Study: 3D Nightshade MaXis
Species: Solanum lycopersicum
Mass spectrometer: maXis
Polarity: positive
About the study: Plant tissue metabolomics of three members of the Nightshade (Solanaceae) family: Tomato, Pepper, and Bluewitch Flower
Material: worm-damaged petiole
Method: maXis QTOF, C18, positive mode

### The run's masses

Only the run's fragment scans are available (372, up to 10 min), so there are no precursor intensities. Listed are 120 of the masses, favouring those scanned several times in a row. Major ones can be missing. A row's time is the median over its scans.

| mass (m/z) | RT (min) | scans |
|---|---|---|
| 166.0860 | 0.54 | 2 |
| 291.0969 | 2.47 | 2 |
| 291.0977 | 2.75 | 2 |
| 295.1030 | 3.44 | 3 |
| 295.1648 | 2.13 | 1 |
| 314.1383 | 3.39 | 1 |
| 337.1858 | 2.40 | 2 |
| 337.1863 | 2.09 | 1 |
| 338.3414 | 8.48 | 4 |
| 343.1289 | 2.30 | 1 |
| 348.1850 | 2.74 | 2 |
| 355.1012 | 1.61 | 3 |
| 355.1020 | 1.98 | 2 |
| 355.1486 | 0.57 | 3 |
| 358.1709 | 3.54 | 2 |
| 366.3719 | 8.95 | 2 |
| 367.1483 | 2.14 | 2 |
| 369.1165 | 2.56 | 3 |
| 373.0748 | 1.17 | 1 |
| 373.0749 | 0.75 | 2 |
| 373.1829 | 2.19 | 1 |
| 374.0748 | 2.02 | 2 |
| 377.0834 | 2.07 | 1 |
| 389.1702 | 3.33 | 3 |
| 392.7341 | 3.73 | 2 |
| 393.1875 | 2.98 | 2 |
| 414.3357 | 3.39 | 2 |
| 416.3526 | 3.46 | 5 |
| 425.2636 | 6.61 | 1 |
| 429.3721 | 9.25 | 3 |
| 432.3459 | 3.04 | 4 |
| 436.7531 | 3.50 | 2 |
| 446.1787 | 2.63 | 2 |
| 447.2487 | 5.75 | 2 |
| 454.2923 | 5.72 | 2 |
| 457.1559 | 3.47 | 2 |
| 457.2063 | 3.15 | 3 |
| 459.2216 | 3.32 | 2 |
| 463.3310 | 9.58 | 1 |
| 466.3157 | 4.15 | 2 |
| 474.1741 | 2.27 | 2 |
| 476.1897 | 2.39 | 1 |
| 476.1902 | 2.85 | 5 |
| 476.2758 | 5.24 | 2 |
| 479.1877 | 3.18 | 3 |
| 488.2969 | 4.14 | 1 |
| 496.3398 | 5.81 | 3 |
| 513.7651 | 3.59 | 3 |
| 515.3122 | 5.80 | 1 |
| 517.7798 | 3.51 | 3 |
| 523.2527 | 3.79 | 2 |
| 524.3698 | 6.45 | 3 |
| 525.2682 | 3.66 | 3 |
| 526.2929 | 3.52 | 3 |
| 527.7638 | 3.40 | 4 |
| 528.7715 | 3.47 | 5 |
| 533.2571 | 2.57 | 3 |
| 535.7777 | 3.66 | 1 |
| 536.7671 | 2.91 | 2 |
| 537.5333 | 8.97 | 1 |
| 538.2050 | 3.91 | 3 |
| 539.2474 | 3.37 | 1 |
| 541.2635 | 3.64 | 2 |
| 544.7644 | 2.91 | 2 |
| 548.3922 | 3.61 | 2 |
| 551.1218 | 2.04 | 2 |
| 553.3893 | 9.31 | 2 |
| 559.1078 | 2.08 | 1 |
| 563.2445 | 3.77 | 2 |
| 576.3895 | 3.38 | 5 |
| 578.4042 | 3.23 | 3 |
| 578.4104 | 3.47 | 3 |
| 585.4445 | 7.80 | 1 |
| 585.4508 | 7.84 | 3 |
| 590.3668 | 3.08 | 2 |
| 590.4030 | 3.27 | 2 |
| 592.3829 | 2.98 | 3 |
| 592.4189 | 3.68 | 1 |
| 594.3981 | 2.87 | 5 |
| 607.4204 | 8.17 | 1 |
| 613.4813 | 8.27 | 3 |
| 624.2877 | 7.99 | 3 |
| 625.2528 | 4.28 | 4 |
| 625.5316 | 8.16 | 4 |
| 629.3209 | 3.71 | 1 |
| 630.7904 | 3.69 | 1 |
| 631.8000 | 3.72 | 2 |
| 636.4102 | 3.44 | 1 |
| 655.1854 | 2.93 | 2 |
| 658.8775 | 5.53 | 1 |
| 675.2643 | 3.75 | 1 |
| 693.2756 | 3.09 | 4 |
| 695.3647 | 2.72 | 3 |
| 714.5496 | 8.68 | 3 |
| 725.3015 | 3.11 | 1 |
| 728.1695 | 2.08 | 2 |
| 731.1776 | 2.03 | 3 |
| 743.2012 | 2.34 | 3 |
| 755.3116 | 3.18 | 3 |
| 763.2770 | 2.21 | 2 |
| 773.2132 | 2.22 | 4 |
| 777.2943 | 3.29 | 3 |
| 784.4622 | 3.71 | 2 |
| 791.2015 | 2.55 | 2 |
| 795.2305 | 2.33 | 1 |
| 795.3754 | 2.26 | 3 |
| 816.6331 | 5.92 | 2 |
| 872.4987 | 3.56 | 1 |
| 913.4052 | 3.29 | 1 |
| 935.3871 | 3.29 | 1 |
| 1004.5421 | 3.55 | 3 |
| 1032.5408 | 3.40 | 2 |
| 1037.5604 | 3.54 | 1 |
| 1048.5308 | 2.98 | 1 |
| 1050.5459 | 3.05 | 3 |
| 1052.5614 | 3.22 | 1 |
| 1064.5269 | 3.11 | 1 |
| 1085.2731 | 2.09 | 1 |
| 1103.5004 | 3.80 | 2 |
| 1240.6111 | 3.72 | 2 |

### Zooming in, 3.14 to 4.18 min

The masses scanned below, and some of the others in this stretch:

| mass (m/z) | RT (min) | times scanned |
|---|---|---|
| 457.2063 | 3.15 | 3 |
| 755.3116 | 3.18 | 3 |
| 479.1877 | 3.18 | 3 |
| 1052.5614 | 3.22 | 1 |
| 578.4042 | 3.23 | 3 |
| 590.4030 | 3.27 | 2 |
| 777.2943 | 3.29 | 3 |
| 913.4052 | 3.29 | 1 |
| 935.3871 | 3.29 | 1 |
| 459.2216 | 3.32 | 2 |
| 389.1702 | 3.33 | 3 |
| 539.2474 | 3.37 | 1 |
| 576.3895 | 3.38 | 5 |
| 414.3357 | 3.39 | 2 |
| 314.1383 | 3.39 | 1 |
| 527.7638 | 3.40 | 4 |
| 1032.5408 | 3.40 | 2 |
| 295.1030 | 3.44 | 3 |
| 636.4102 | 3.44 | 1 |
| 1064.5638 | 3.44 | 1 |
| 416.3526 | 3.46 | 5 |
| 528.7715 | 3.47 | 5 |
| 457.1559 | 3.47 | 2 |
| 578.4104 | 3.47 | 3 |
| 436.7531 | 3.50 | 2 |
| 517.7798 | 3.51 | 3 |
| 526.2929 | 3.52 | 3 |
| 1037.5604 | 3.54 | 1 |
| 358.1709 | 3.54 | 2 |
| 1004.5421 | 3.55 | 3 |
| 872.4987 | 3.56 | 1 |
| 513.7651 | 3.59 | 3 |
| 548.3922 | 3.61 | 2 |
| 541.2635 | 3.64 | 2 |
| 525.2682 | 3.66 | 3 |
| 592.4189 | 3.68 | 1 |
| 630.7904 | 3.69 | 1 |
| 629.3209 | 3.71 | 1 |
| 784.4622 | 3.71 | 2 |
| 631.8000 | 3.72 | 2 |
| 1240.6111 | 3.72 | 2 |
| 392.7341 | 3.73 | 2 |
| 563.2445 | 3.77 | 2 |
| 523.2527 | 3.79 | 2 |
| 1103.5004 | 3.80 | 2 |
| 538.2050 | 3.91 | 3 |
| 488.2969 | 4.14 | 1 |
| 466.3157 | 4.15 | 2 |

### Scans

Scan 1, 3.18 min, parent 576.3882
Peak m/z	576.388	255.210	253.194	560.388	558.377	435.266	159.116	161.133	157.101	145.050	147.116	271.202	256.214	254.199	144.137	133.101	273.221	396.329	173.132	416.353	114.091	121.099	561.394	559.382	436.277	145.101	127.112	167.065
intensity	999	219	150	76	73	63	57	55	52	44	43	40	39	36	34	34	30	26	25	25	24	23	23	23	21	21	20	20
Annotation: Tentatively 3beta-{O-glucopyranosyloxy}-22alphaN-spirosol-5-ene, CC1CCC2(NC1)OC1CC3C4CC=C5CC(OC6OC(CO)C(O)C(O)C6O)CCC5(C)C4CCC3(C)C1C2C or a related isomer (C33H53NO7, [M+H]+). Class: Steroids and steroid derivatives.
Fragment ions: 576.388: C33H54NO7+ (precursor); 558.377: C33H52NO6+ (H2O lost); 416.353: C27H46NO2+ (C6H8O5 lost); 273.221: C19H29O+; 255.210: C19H27+; 253.194: C19H25+; 173.132: C13H17+; 161.133: C12H17+; 159.116: C12H15+; 157.101: C12H13+; 147.116: C11H15+; 145.101: C11H13+; 145.050: C6H9O4+; 144.137: C8H18NO+; 133.101: C10H13+; 127.112: C8H15O+; 114.091: C6H12NO+

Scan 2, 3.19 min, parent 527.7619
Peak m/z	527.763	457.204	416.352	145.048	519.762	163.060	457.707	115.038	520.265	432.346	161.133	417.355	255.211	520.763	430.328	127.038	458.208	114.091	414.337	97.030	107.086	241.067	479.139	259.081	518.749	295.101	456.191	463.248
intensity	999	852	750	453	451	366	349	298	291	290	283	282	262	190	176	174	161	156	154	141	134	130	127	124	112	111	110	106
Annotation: By mass alone: 161.133 C12H17+, 107.086 C8H11+. No formula scored well. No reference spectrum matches.

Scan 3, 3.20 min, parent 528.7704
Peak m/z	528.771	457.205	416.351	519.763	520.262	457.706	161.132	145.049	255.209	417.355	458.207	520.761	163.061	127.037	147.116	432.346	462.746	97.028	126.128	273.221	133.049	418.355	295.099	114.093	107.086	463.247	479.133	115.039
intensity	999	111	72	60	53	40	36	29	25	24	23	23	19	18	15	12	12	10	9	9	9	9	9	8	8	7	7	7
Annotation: By mass alone: 161.132 C12H17+, 126.128 C8H16N+, 115.039 C5H7O3+, 107.086 C8H11+. No formula scored well. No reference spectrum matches.

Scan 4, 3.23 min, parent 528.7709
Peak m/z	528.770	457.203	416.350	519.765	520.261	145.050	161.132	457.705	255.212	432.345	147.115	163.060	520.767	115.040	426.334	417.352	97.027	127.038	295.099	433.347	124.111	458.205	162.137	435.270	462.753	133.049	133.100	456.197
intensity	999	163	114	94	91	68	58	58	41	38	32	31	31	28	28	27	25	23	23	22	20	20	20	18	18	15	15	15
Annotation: By mass alone: 161.132 C12H17+, 115.040 C5H7O3+. No formula scored well. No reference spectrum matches.

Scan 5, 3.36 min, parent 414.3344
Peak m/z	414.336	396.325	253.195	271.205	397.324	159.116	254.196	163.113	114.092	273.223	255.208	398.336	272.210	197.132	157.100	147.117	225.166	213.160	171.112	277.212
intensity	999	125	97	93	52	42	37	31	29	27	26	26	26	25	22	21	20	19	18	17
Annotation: [M+H]+ of C27H43NO2; best candidate, uncertain: Solasodine, CC1CCC2(NC1)OC1CC3C4CC=C5CC(O)CCC5(C)C4CCC3(C)C1C2C. Class: Steroids and steroid derivatives. A better scan would help confirm this.
Fragment ions: 414.336: C27H44NO2+ (precursor); 396.325: C27H42NO+ (H2O lost); 271.205: C19H27O+ (C8H17NO lost); 253.195: C19H25+ (C8H19NO2 lost); 197.132: C15H17+; 159.116: C12H15+; 147.117: C11H15+; 114.092: C6H12NO+
Chance of each structure for C27H43NO2 [M+H]+: Solasodine, CC1CCC2(NC1)OC1CC3C4CC=C5CC(O)CCC5(C)C4CCC3(C)C1C2C: 52%; none of these: 48%

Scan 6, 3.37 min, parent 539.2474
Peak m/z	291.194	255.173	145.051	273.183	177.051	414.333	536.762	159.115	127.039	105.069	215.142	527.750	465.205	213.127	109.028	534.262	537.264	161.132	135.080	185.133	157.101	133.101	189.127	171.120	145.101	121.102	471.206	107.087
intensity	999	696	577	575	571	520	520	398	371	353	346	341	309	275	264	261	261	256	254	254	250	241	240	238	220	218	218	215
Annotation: Best ion formula, uncertain: C27H39O11+.
Fragment ions: 291.194: C18H27O3+; 273.183: C18H25O2+; 255.173: C18H23O+; 215.142: C15H19O+; 213.127: C15H17O+; 189.127: C13H17O+; 185.133: C14H17+; 161.132: C12H17+; 157.101: C12H13+; 145.101: C11H13+; 135.080: C9H11O+; 133.101: C10H13+; 127.039: C6H7O3+; 109.028: C6H5O2+; 105.069: C8H9+

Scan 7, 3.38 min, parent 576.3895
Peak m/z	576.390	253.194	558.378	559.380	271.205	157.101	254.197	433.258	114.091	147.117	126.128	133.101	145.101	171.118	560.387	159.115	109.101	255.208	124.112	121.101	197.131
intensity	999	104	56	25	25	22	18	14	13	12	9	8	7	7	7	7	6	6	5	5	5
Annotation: Tentatively 3beta-{O-glucopyranosyloxy}-22alphaN-spirosol-5-ene, CC1CCC2(NC1)OC1CC3C4CC=C5CC(OC6OC(CO)C(O)C(O)C6O)CCC5(C)C4CCC3(C)C1C2C or a related isomer (C33H53NO7, [M+H]+). Class: Steroids and steroid derivatives.
Fragment ions: 576.390: C33H54NO7+ (precursor); 558.378: C33H52NO6+ (H2O lost); 433.258: C25H37O6+ (C8H17NO lost); 271.205: C19H27O+; 253.194: C19H25+; 171.118: C13H15+; 157.101: C12H13+; 147.117: C11H15+; 145.101: C11H13+; 133.101: C10H13+; 126.128: C8H16N+; 124.112: C8H14N+; 121.101: C9H13+; 114.091: C6H12NO+; 109.101: C8H13+

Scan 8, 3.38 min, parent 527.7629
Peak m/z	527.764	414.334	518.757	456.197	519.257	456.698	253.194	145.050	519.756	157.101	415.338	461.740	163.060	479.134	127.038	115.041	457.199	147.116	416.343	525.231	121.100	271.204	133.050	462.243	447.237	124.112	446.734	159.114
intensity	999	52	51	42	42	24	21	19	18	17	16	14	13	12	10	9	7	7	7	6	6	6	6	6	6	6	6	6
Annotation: By mass alone: 157.101 C12H13+, 147.116 C11H15+, 124.112 C8H14N+. No formula scored well. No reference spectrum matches.

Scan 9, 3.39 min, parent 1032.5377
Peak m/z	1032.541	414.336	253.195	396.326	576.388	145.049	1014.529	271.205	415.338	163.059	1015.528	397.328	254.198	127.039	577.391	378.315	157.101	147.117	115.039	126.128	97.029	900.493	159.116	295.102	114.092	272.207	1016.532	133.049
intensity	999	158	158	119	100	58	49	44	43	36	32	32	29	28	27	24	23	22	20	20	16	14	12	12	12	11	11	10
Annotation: [M+H]+ of C50H81NO21; probably Dehydrotomatine, CC1CCC2(NC1)OC1CC3C4CC=C5CC(OC6OC(CO)C(OC7OC(CO)C(O)C(OC8OCC(O)C(O)C8O)C7OC7OC(CO)C(O)C(O)C7O)C(O)C6O)CCC5(C)C4CCC3(C)C1C2C or a near isomer. Class: Steroids and steroid derivatives.
Fragment ions: 1032.541: C50H82NO21+ (precursor); 1015.528: C50H81NO20+•; 1014.529: C50H80NO20+ (H2O lost); 900.493: C45H74NO17+ (C5H8O4 lost); 576.388: C33H54NO7+; 414.336: C27H44NO2+; 396.326: C27H42NO+; 378.315: C27H40N+; 295.102: C11H19O9+; 271.205: C19H27O+; 253.195: C19H25+; 163.059: C6H11O5+; 159.116: C12H15+; 157.101: C12H13+; 147.117: C11H15+; 145.049: C6H9O4+; 133.049: C5H9O4+; 127.039: C6H7O3+; 126.128: C8H16N+; 115.039: C5H7O3+; 114.092: C6H12NO+; 97.029: C5H5O2+
Chance of each structure for C50H81NO21 [M+H]+: Dehydrotomatine, CC1CCC2(NC1)OC1CC3C4CC=C5CC(OC6OC(CO)C(OC7OC(CO)C(O)C(OC8OCC(O)C(O)C8O)C7OC7OC(CO)C(O)C(O)C7O)C(O)C6O)CCC5(C)C4CCC3(C)C1C2C: 44%; none of these: 56%

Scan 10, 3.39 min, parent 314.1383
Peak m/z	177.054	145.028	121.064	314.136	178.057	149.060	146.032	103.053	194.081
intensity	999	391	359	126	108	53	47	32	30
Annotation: Neutral formula C18H19NO4 ([M+H]+); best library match feruloyltyramine, SMILES COc1cc(C=CC(O)=NCCc2ccc(O)cc2)ccc1O. Belongs to Phenols.
Fragment ions: 314.136: C18H20NO4+ (precursor); 194.081: C10H12NO3+ (C8H8O lost); 177.054: C10H9O3+ (C8H11NO lost); 145.028: C9H5O2+ (C9H15NO2 lost); 121.064: C8H9O+ (C10H11NO3 lost)

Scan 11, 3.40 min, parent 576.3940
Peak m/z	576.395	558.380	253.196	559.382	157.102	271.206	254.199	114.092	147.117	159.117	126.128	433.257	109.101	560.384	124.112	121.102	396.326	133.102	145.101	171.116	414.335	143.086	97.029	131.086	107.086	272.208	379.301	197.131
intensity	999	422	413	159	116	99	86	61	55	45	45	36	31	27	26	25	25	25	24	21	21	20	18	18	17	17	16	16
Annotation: By mass alone: 159.117 C12H15+, 157.102 C12H13+, 147.117 C11H15+, 145.101 C11H13+, 133.102 C10H13+, 126.128 C8H16N+, 124.112 C8H14N+, 121.102 C9H13+, 114.092 C6H12NO+, 109.101 C8H13+. No formula scored well. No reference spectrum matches.

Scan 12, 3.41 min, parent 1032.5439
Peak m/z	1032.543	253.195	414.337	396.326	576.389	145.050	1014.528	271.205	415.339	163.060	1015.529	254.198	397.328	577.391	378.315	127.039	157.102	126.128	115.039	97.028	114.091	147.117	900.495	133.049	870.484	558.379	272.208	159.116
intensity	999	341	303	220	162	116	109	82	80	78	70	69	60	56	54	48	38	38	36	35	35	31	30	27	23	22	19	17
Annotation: [M+H]+ of C50H81NO21; probably Dehydrotomatine, CC1CCC2(NC1)OC1CC3C4CC=C5CC(OC6OC(CO)C(OC7OC(CO)C(O)C(OC8OCC(O)C(O)C8O)C7OC7OC(CO)C(O)C(O)C7O)C(O)C6O)CCC5(C)C4CCC3(C)C1C2C or a near isomer. Class: Steroids and steroid derivatives.
Fragment ions: 1032.543: C50H82NO21+ (precursor); 1015.529: C50H81NO20+•; 1014.528: C50H80NO20+ (H2O lost); 900.495: C45H74NO17+ (C5H8O4 lost); 870.484: C44H72NO16+ (C6H10O5 lost); 576.389: C33H54NO7+; 414.337: C27H44NO2+; 396.326: C27H42NO+; 378.315: C27H40N+; 271.205: C19H27O+; 253.195: C19H25+; 163.060: C6H11O5+; 159.116: C12H15+; 157.102: C12H13+; 147.117: C11H15+; 145.050: C6H9O4+; 133.049: C5H9O4+; 127.039: C6H7O3+; 126.128: C8H16N+; 115.039: C5H7O3+; 114.091: C6H12NO+; 97.028: C5H5O2+
Chance of each structure for C50H81NO21 [M+H]+: Dehydrotomatine, CC1CCC2(NC1)OC1CC3C4CC=C5CC(OC6OC(CO)C(OC7OC(CO)C(O)C(OC8OCC(O)C(O)C8O)C7OC7OC(CO)C(O)C(O)C7O)C(O)C6O)CCC5(C)C4CCC3(C)C1C2C: 44%; none of these: 56%

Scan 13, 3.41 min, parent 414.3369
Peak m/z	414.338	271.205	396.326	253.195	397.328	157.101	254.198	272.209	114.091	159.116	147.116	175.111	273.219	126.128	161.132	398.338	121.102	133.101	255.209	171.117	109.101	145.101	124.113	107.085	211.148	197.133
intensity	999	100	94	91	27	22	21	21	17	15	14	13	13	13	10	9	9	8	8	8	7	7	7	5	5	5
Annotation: Putatively Solasodine (C27H43NO2, [M+H]+): CC1CCC2(NC1)OC1CC3C4CC=C5CC(O)CCC5(C)C4CCC3(C)C1C2C Isomers are not excluded. Class: Lipids and lipid-like molecules > Steroids and steroid derivatives.
Fragment ions: 414.338: C27H44NO2+ (precursor); 396.326: C27H42NO+ (H2O lost); 271.205: C19H27O+ (C8H17NO lost); 253.195: C19H25+ (C8H19NO2 lost); 211.148: C16H19+; 197.133: C15H17+; 175.111: C12H15O+; 171.117: C13H15+; 159.116: C12H15+; 157.101: C12H13+; 147.116: C11H15+; 126.128: C8H16N+

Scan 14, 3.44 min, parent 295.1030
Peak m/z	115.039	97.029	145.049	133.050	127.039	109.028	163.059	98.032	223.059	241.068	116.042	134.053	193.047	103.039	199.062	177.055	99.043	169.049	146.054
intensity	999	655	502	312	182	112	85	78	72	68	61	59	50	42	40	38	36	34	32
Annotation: Likely formula C11H18O9 ([M+H]+, ion C11H19O9+).
Fragment ions: 223.059: C11H11O5+; 163.059: C6H11O5+ (C5H8O4 lost); 145.049: C6H9O4+ (C5H10O5 lost); 133.050: C5H9O4+ (C6H10O5 lost); 127.039: C6H7O3+ (C5H12O6 lost); 115.039: C5H7O3+ (C6H12O6 lost); 109.028: C6H5O2+; 103.039: C4H7O3+ (C7H12O6 lost); 97.029: C5H5O2+ (C6H14O7 lost)
Chance of each structure for C11H20O10 [M+H-H2O]+: Vicianose, OC1COC(OCC2OC(O)C(O)C(O)C2O)C(O)C1O: 12%; none of these: 88%

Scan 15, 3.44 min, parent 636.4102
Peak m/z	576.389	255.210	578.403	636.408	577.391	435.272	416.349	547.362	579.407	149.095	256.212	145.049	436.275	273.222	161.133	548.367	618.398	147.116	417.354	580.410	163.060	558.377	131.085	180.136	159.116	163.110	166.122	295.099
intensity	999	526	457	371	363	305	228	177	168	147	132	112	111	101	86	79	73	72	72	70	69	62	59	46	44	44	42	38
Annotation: Likely formula C35H57NO9 ([M+H]+, ion C35H58NO9+). Class: Steroids and steroid derivatives.
Fragment ions: 636.408: C35H58NO9+ (precursor); 618.398: C35H56NO8+ (H2O lost); 578.403: C33H56NO7+ (C2H2O2 lost); 576.389: C33H54NO7+ (C2H4O2 lost); 558.377: C33H52NO6+ (C2H6O3 lost); 547.362: C32H51O7+ (C3H7NO2 lost); 435.272: C25H39O6+; 273.222: C19H29O+; 255.210: C19H27+; 166.122: C10H16NO+; 163.060: C6H11O5+; 161.133: C12H17+; 159.116: C12H15+; 149.095: C10H13O+; 147.116: C11H15+; 145.049: C6H9O4+; 131.085: C10H11+
Chance of each structure for C35H57NO9 [M+H]+: CC(=O)OC1CC(C)CNC12OC1CC3C4CCC5CC(OC6OC(CO)C(O)C(O)C6O)CCC5(C)C4CCC3(C)C1C2C (in silico): 19%; none of these: 81%

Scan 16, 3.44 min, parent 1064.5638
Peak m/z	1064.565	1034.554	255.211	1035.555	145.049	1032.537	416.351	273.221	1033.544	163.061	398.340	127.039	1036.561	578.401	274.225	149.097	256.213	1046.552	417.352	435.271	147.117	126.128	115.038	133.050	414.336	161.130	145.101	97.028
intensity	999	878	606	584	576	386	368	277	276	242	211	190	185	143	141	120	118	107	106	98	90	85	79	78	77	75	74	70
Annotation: Tentatively CC1CCC2(NC1)OC1CC3C4CCC5CC(OC6OC(CO)C(OC7OC(CO)C(O)C(OC8OC(CO)C(O)C(O)C8O)C7OC7OC(CO)C(O)C(O)C7O)C(O)C6O)CCC5(C)C4CCC3(C)C1C2C or a related isomer (C51H85NO22, [M+H]+). Class: Steroids and steroid derivatives.
Fragment ions: 1064.565: C51H86NO22+ (precursor); 1046.552: C51H84NO21+ (H2O lost); 1035.555: C50H85NO21+•; 1034.554: C50H84NO21+ (CH2O lost); 1033.544: C50H83NO21+•; 1032.537: C50H82NO21+ (CH4O lost); 435.271: C25H39O6+; 416.351: C27H46NO2+; 414.336: C27H44NO2+; 398.340: C27H44NO+; 273.221: C19H29O+; 255.211: C19H27+; 163.061: C6H11O5+; 149.097: C10H13O+; 147.117: C11H15+; 145.101: C11H13+; 145.049: C6H9O4+; 133.050: C5H9O4+; 127.039: C6H7O3+; 126.128: C8H16N+; 115.038: C5H7O3+; 97.028: C5H5O2+
Chance of each structure for C51H85NO22 [M+H]+: CC1CCC2(NC1)OC1CC3C4CCC5CC(OC6OC(CO)C(OC7OC(CO)C(O)C(OC8OC(CO)C(O)C(O)C8O)C7OC7OC(CO)C(O)C(O)C7O)C(O)C6O)CCC5(C)C4CCC3(C)C1C2C: 25%; CC1CCC2(NC1)OC1CC3C4CCC5CC(OC6OC(CO)C(OC7OC(CO)C(O)C(OC8OC(CO)C(O)C(O)C8OC8OC(CO)C(O)C(O)C8O)C7O)C(O)C6O)CCC5(C)C4CCC3(C)C1C2C: 6%; none of these: 69%

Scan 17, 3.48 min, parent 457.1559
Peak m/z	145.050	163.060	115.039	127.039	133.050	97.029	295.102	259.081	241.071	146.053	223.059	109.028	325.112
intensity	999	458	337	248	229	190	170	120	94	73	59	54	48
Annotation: Composition C17H29O14+; not identified further. Class: Organooxygen compounds.
Fragment ions: 325.112: C12H21O10+ (C5H8O4 lost); 295.102: C11H19O9+ (C6H10O5 lost); 259.081: C11H15O7+ (C6H14O7 lost); 241.071: C11H13O6+; 223.059: C11H11O5+; 163.060: C6H11O5+; 145.050: C6H9O4+; 133.050: C5H9O4+; 127.039: C6H7O3+; 115.039: C5H7O3+; 109.028: C6H5O2+; 97.029: C5H5O2+

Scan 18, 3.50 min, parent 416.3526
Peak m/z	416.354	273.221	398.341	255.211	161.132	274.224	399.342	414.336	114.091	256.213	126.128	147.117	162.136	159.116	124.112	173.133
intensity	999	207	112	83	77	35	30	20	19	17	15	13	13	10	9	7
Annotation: Level 3: C27H45NO2 | [M+H]+ | Tomatidine or isomer | CC1CCC2(NC1)OC1CC3C4CCC5CC(O)CCC5(C)C4CCC3(C)C1C2C. (Steroids and steroid derivatives).
Fragment ions: 416.354: C27H46NO2+ (precursor); 398.341: C27H44NO+ (H2O lost); 273.221: C19H29O+ (C8H17NO lost); 255.211: C19H27+ (C8H19NO2 lost); 161.132: C12H17+; 159.116: C12H15+; 147.117: C11H15+; 126.128: C8H16N+; 124.112: C8H14N+; 114.091: C6H12NO+

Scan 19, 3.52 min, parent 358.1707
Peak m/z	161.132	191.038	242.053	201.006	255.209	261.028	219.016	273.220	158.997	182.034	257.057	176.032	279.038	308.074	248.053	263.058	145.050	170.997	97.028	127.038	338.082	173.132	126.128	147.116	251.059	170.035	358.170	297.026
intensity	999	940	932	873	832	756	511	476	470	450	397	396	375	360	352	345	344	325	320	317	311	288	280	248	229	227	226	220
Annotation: By mass alone: 161.132 C12H17+, 126.128 C8H16N+. No formula scored well. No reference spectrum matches.

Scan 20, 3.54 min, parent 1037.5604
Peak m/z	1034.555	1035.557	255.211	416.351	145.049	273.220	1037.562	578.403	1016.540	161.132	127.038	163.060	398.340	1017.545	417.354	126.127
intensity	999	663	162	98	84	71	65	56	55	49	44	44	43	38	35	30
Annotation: Likely formula C49H81NO21 ([M+NH4]+, ion C49H85N2O21+).

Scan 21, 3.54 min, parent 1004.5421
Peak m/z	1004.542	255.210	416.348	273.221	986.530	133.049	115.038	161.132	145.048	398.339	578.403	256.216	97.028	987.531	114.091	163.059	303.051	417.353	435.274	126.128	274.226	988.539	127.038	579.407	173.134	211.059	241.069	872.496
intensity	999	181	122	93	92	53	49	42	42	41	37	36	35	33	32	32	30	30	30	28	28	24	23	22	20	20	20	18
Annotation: Likely formula C49H81NO20 ([M+H]+, ion C49H82NO20+). Class: Steroids and steroid derivatives.
Fragment ions: 1004.542: C49H82NO20+ (precursor); 986.530: C49H80NO19+ (H2O lost); 872.496: C44H74NO16+ (C5H8O4 lost); 578.403: C33H56NO7+; 435.274: C25H39O6+; 303.051: C15H11O7+; 273.221: C19H29O+; 255.210: C19H27+; 241.069: C11H13O6+; 211.059: C10H11O5+; 163.059: C6H11O5+; 161.132: C12H17+; 145.048: C6H9O4+; 133.049: C5H9O4+; 127.038: C6H7O3+; 126.128: C8H16N+; 115.038: C5H7O3+; 114.091: C6H12NO+; 97.028: C5H5O2+

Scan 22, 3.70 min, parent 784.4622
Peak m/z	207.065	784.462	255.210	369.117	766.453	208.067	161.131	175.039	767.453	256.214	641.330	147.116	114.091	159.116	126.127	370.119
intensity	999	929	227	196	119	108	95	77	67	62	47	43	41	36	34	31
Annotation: Likely formula C44H65NO11 ([M+H]+, ion C44H66NO11+). Class: Steroids and steroid derivatives.
Fragment ions: 784.462: C44H66NO11+ (precursor); 766.453: C44H64NO10+ (H2O lost); 641.330: C36H49O10+ (C8H17NO lost); 369.117: C17H21O9+; 255.210: C19H27+; 207.065: C11H11O4+; 175.039: C10H7O3+; 161.131: C12H17+; 147.116: C11H15+; 114.091: C6H12NO+
Chance of each structure for C44H65NO11 [M+H]+: COc1cc(C=CC(=O)OCC2OC(OC3CCC4(C)C(CCC5C4CCC4(C)C5CC5OC6(CCC(C)CN6)C(C)C54)C3)C(O)C(O)C2O)cc(OC)c1O (in silico): 14%; COc1cc(C=CC(=O)OC2C(OC3CCC4(C)C(CCC5C4CCC4(C)C5CC5OC6(CCC(C)CN6)C(C)C54)C3)OC(CO)C(O)C2O)cc(OC)c1O (in silico): 5%; none of these: 81%

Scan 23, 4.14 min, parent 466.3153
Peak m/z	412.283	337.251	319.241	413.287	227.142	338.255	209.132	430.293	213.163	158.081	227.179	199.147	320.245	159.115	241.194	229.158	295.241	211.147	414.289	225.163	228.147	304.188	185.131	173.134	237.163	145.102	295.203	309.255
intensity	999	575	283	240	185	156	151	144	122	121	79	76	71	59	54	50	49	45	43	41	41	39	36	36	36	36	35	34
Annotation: [M+H]+ of C26H43NO6. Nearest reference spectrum glycocholic acid, CC(CCC(=O)NCC(=O)O)C1CCC2C3C(O)CC4CC(O)CCC4(C)C3CC(O)C12C; the fit is partial, so an isomer is as likely. Could also be glycohyocholic acid (CC(CCC(=O)NCC(=O)O)C1CCC2C3C(O)C(O)C4CC(O)CCC4(C)C3CCC12C). (Lipids and lipid-like molecules / Steroids and steroid derivatives).
Fragment ions: 430.293: C26H40NO4+ (2 H2O lost); 412.283: C26H38NO3+ (3 H2O lost); 337.251: C24H33O+; 319.241: C24H31+; 241.194: C18H25+; 229.158: C16H21O+; 227.179: C17H23+; 227.142: C16H19O+; 225.163: C17H21+; 213.163: C16H21+; 211.147: C16H19+; 209.132: C16H17+; 199.147: C15H19+; 185.131: C14H17+; 158.081: C7H12NO3+

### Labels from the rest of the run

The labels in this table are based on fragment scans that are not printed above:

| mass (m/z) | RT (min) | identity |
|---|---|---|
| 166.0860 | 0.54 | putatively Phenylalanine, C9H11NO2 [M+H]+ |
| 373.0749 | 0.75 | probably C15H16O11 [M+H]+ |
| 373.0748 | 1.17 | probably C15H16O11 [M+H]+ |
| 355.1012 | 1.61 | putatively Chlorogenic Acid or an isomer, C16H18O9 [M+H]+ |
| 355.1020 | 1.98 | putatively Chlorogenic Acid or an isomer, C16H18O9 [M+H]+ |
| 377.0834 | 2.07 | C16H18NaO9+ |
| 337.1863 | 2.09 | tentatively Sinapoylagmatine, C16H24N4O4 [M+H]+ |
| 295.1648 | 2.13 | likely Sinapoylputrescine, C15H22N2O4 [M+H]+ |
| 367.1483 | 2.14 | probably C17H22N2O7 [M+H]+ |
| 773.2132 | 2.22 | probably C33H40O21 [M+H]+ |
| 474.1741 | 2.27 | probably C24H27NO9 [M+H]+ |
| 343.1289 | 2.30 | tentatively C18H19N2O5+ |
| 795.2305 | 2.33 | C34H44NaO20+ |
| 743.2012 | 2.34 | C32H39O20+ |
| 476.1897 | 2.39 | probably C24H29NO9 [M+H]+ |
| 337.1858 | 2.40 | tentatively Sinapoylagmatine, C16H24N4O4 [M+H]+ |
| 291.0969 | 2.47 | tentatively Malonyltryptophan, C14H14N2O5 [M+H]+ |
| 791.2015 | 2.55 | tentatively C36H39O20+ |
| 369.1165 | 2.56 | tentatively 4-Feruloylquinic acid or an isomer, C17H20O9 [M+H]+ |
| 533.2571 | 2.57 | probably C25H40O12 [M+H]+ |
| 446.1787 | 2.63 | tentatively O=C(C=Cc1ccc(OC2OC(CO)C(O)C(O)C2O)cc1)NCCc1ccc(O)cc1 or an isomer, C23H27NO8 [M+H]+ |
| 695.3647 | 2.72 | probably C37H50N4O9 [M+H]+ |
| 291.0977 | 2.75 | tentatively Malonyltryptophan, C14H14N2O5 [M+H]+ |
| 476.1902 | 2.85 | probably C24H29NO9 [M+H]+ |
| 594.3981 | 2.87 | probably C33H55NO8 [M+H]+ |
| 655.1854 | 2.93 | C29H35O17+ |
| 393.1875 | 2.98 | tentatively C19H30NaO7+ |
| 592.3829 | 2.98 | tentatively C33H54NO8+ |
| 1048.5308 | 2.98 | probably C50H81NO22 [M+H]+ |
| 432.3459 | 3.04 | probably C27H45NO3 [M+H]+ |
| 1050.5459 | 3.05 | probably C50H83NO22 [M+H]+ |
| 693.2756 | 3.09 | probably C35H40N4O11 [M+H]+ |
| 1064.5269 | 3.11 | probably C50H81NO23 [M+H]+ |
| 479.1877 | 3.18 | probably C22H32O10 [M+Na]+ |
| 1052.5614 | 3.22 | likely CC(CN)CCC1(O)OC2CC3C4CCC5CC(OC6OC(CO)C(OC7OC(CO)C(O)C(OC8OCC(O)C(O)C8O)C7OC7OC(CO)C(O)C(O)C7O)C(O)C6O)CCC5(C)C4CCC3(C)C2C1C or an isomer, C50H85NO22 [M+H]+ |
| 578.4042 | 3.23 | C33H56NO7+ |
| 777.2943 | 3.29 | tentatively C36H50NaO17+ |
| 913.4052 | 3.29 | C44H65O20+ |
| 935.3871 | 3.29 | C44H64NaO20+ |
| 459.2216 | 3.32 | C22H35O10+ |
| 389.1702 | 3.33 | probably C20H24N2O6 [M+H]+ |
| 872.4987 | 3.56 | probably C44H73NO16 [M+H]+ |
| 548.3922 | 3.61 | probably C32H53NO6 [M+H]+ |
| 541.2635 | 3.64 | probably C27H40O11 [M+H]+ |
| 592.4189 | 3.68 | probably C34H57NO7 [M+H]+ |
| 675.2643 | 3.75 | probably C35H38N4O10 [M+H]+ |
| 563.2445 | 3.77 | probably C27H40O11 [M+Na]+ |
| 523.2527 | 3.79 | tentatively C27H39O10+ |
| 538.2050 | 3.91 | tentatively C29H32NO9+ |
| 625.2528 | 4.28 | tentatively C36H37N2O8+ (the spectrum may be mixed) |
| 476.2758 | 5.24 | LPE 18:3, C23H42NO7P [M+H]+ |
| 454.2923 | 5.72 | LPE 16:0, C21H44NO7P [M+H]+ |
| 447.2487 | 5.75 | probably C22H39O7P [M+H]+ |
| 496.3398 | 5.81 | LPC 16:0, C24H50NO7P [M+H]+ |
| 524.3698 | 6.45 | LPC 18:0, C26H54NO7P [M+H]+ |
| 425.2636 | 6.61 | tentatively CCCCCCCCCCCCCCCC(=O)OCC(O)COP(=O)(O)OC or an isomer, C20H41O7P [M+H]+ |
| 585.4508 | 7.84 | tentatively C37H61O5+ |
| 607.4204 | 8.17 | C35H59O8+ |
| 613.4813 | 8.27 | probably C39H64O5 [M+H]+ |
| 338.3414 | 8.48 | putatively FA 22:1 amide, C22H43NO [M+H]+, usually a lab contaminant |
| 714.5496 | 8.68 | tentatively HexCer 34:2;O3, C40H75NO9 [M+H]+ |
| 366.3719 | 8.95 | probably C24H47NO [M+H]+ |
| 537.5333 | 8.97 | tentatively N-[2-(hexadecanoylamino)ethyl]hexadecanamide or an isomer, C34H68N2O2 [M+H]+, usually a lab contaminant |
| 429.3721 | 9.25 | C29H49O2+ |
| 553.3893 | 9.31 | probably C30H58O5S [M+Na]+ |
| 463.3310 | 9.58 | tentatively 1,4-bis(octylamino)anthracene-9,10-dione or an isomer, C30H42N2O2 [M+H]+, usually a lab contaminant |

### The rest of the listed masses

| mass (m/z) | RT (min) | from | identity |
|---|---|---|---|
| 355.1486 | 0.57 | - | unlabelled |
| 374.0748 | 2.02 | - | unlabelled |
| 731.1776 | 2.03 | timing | probably [2M+Na]+ of the molecule that gives 355.1020 (putatively Chlorogenic Acid or an isomer) |
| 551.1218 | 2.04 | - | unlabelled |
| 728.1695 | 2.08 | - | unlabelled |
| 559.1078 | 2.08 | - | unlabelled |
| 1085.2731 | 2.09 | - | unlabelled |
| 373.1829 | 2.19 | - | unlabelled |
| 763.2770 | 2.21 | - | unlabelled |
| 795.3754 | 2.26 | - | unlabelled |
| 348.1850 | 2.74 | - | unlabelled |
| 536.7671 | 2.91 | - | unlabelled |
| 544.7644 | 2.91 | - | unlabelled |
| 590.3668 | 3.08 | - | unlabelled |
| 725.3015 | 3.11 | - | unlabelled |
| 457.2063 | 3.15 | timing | probably [M+H]+ of the molecule that gives 479.1877 (C22H32O10) |
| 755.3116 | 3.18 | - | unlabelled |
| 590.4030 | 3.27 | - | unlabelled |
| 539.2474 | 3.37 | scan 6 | tentatively C27H39O11+ |
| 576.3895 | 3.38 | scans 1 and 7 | tentatively 3beta-{O-glucopyranosyloxy}-22alphaN-spirosol-5-ene or an isomer, C33H53NO7 [M+H]+ |
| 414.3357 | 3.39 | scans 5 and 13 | putatively Solasodine, C27H43NO2 [M+H]+ |
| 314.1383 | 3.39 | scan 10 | putatively feruloyltyramine, C18H19NO4 [M+H]+ |
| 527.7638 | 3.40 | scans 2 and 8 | unlabelled |
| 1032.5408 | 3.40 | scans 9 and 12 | likely Dehydrotomatine or an isomer, C50H81NO21 [M+H]+ |
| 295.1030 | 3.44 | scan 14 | probably C11H18O9 [M+H]+ |
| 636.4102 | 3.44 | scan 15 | probably C35H57NO9 [M+H]+ |
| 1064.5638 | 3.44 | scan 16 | tentatively CC1CCC2(NC1)OC1CC3C4CCC5CC(OC6OC(CO)C(OC7OC(CO)C(O)C(OC8OC(CO)C(O)C(O)C8O)C7OC7OC(CO)C(O)C(O)C7O)C(O)C6O)CCC5(C)C4CCC3(C)C1C2C or an isomer, C51H85NO22 [M+H]+ |
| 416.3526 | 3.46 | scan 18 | tentatively Tomatidine or an isomer, C27H45NO2 [M+H]+ |
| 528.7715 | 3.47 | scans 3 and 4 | unlabelled |
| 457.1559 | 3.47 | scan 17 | C17H29O14+ |
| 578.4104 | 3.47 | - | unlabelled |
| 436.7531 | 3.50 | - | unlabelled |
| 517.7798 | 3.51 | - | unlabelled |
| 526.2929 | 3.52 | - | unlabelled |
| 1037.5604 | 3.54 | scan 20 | probably C49H81NO21 [M+NH4]+ |
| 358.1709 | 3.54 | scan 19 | unlabelled |
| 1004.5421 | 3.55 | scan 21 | probably C49H81NO20 [M+H]+ |
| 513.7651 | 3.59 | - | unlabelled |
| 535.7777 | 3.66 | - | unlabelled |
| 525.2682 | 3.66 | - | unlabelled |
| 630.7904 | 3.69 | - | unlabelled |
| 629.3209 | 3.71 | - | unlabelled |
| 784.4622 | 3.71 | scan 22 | probably C44H65NO11 [M+H]+ |
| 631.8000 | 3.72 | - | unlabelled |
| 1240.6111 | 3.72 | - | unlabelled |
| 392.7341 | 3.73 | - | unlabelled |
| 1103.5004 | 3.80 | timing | probably [2M+Na]+ of the molecule that gives 563.2445 (C27H40O11) |
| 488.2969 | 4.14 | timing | probably [M+Na]+ of the molecule that gives 466.3157 (tentatively glycocholic acid or an isomer) |
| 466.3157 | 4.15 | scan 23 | tentatively glycocholic acid or an isomer, C26H43NO6 [M+H]+ |
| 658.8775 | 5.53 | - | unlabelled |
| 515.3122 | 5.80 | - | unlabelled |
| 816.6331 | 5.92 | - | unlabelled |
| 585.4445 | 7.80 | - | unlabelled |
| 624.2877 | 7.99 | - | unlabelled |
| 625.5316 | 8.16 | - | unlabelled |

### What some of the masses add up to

- At 1.98 min, 2 masses probably come from one molecule, putatively Chlorogenic Acid or an isomer (C16H18O9): 355.1020 [M+H]+ and 731.1776 [2M+Na]+.
- At 3.18 min, 2 masses probably come from one molecule, C22H32O10: 479.1877 [M+Na]+ and 457.2063 [M+H]+.
- At 3.77 min, 2 masses probably come from one molecule, C27H40O11: 563.2445 [M+Na]+ and 1103.5004 [2M+Na]+.
- At 4.15 min, 2 masses probably come from one molecule, tentatively glycocholic acid or an isomer (C26H43NO6): 466.3157 [M+H]+ and 488.2969 [M+Na]+.